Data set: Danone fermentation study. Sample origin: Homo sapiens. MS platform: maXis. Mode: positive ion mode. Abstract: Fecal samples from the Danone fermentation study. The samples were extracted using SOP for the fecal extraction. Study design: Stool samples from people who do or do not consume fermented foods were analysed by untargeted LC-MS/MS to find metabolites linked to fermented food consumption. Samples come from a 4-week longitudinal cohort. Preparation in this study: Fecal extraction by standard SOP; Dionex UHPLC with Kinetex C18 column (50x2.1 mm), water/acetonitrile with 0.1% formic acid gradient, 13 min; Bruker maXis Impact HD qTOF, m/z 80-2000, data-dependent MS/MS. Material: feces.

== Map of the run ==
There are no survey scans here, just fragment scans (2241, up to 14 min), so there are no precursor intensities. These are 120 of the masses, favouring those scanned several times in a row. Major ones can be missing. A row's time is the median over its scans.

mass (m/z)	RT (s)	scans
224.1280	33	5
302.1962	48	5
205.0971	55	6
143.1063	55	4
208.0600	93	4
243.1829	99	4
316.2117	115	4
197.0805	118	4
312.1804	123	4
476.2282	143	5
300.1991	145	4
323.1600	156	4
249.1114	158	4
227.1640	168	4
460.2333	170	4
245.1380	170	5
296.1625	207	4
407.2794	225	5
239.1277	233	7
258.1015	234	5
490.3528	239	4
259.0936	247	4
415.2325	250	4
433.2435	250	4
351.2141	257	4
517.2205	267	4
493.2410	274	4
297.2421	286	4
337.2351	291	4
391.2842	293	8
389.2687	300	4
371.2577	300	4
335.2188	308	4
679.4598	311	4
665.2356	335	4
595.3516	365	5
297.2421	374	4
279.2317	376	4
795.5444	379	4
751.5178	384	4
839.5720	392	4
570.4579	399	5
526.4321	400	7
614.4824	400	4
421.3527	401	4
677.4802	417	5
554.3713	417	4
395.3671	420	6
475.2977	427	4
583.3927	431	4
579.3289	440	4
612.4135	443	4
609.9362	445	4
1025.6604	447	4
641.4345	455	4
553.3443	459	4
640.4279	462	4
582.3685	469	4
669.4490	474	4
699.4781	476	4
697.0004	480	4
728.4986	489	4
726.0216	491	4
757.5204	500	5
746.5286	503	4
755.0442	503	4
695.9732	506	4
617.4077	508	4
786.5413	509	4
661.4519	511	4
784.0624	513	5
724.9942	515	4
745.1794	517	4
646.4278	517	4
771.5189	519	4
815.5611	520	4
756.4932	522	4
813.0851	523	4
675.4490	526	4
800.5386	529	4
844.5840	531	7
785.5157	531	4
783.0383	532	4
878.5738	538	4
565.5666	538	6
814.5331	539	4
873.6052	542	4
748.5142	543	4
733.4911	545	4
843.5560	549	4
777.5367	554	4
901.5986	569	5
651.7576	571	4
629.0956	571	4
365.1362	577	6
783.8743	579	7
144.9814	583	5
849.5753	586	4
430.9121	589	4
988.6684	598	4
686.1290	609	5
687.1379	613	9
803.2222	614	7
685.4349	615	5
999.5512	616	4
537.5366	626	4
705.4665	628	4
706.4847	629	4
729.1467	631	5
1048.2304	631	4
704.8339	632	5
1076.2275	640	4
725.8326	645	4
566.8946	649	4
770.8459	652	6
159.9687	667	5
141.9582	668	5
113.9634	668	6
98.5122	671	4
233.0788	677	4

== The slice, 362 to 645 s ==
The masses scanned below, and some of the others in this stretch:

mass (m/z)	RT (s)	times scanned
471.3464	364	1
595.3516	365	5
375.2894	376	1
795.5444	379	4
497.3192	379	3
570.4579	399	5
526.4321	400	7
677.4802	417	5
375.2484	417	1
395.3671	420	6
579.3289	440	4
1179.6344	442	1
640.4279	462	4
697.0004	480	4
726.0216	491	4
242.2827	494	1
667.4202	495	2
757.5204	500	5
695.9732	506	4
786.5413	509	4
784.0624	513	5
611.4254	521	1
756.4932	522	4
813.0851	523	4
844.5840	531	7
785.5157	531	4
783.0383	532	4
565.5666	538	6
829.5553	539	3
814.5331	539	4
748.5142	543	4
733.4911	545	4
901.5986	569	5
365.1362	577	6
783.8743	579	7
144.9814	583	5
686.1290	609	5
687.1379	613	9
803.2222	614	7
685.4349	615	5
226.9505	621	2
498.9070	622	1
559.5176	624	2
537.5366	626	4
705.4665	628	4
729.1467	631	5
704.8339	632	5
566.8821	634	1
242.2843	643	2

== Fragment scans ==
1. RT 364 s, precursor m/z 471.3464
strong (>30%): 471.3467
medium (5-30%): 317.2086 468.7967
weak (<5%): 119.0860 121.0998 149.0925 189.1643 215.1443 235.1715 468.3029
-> The ion is C30H47O4+.

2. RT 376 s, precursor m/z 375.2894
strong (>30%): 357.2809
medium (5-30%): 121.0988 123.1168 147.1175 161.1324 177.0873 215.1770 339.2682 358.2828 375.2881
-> The ion is C24H39O3+.

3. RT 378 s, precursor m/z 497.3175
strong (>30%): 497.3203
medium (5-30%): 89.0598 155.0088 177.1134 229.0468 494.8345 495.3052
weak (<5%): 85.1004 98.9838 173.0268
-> Fragments with one fitting formula: 89.0598 C4H9O2+, 85.1004 C6H13+. Commonly read as 89.0598 (polyethylene glycol unit), though other structures fit.

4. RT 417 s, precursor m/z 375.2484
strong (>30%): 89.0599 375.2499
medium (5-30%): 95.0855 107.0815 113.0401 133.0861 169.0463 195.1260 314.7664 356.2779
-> Ion formula probably C18H35N2O6+.
Peak assignments:
  375.2499 = C18H35N2O6+ precursor
  133.0861 = C6H13O3+
  107.0815 = C3H11N2O2+
  95.0855 = C7H11+
  89.0599 = C4H9O2+

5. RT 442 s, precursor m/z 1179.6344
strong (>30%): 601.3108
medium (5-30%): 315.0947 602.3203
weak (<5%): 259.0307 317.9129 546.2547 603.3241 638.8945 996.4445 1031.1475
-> The ion is C56H102NaO20P2+. Another ion of the same compound would help confirm this. Some main peaks are unassigned, so the spectrum may be mixed.

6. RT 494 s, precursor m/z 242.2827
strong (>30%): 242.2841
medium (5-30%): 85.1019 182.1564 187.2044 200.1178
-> Ion formula probably C16H36N+. This scan alone may not settle the call.

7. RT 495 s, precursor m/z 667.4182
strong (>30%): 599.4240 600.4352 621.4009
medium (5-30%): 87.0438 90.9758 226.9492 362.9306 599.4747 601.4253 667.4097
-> Ion formula probably C38H60NaO8+. This scan alone may not settle the call.

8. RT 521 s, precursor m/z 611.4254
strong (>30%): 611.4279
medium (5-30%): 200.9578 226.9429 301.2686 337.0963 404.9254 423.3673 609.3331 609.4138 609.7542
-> Ion formula probably C36H60NaO6+. This scan alone may not settle the call.

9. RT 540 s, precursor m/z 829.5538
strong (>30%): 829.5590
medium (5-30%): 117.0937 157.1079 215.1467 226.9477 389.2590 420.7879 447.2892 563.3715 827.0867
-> Fragments with one fitting formula: 157.1079 C6H13N4O+.

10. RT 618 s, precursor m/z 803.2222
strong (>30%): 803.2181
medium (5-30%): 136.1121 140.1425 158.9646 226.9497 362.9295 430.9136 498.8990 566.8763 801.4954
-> Fragments with one fitting formula: 140.1425 C9H18N+, 136.1121 C9H14N+.

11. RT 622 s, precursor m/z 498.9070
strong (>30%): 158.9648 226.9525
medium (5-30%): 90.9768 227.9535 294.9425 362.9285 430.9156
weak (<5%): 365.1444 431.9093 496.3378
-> Reads as inorganic or metal-containing ion.

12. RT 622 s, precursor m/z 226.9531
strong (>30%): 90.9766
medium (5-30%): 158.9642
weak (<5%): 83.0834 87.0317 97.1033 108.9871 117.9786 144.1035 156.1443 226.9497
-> Reads as salt cluster ion.

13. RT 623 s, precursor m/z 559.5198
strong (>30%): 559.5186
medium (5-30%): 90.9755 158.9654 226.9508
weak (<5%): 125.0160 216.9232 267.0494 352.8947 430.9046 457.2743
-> Reads as inorganic or metal-containing ion. This scan alone may not settle the call.

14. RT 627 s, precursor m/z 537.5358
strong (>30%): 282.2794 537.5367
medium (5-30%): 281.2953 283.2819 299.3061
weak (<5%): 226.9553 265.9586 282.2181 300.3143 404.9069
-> [M+H]+ of C34H68N2O2; a weak lead is N-[2-(hexadecanoylamino)ethyl]hexadecanamide, CCCCCCCCCCCCCCCC(=O)NCCNC(=O)CCCCCCCCCCCCCCC or something close to it.
Peak assignments:
  537.5367 = C34H69N2O2+ precursor
  299.3061 = C18H39N2O+
  282.2794 = C18H36NO+
  281.2953 = C18H37N2+

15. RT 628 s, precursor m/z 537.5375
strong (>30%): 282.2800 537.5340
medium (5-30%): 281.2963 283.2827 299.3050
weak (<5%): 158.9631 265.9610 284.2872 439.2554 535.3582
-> Ion formula probably C34H69N2O2+. This scan alone may not settle the call.

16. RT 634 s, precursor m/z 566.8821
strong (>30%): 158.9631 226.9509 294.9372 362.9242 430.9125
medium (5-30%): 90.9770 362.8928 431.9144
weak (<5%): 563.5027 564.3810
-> Reads as inorganic or metal-containing ion.

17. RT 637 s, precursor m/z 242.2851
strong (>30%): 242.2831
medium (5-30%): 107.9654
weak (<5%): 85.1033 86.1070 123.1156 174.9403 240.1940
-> Ion formula probably C16H36N+.

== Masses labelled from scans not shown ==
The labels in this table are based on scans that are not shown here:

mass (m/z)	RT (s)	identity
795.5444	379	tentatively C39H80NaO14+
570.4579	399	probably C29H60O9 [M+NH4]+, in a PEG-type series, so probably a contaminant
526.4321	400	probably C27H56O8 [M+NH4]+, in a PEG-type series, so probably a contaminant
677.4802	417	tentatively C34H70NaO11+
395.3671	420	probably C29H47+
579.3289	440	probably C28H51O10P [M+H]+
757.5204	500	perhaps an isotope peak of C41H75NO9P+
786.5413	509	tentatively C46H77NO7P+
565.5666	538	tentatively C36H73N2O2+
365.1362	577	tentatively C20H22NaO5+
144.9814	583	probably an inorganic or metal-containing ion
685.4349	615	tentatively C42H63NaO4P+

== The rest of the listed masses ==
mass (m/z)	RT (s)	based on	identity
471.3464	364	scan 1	probably C30H47O4+
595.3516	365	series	probably a PEG-type polymer or detergent, one of a series 44.026 Da apart in neutral mass
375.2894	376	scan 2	probably C24H39O3+
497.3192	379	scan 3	unknown
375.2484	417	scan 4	tentatively C18H35N2O6+
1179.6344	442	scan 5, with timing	probably [2M+Na]+ of the molecule that gives 579.3289 (C28H51O10P)
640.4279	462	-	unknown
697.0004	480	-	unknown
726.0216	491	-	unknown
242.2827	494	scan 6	tentatively C16H36N+
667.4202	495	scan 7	tentatively C38H60NaO8+
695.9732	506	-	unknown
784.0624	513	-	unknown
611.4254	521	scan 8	tentatively C36H60NaO6+
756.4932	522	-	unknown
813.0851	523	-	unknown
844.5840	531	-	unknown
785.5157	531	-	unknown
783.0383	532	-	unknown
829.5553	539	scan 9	unknown
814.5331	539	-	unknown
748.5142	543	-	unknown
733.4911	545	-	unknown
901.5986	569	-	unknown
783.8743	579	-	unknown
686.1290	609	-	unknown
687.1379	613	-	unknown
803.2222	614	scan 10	unknown
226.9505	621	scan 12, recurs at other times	probably a salt cluster ion (perhaps background, or a peak's tail)
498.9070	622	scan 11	probably an inorganic or metal-containing ion
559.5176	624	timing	probably [M+Na]+ of the molecule that gives 537.5366 (tentatively N-[2-(hexadecanoylamino)ethyl]hexadecanamide or an isomer), usually a lab contaminant
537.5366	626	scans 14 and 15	tentatively N-[2-(hexadecanoylamino)ethyl]hexadecanamide or an isomer, C34H68N2O2 [M+H]+, usually a lab contaminant
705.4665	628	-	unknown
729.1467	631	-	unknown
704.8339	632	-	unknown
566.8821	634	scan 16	probably an inorganic or metal-containing ion
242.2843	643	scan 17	tentatively C16H36N+

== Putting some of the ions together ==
- At 440 s, 2 masses probably come from one molecule, C28H51O10P: 579.3289 [M+H]+ and 1179.6344 [2M+Na]+.
- At 626 s, 2 masses probably come from one molecule, tentatively N-[2-(hexadecanoylamino)ethyl]hexadecanamide or an isomer (C34H68N2O2), usually a lab contaminant: 537.5366 [M+H]+ and 559.5176 [M+Na]+.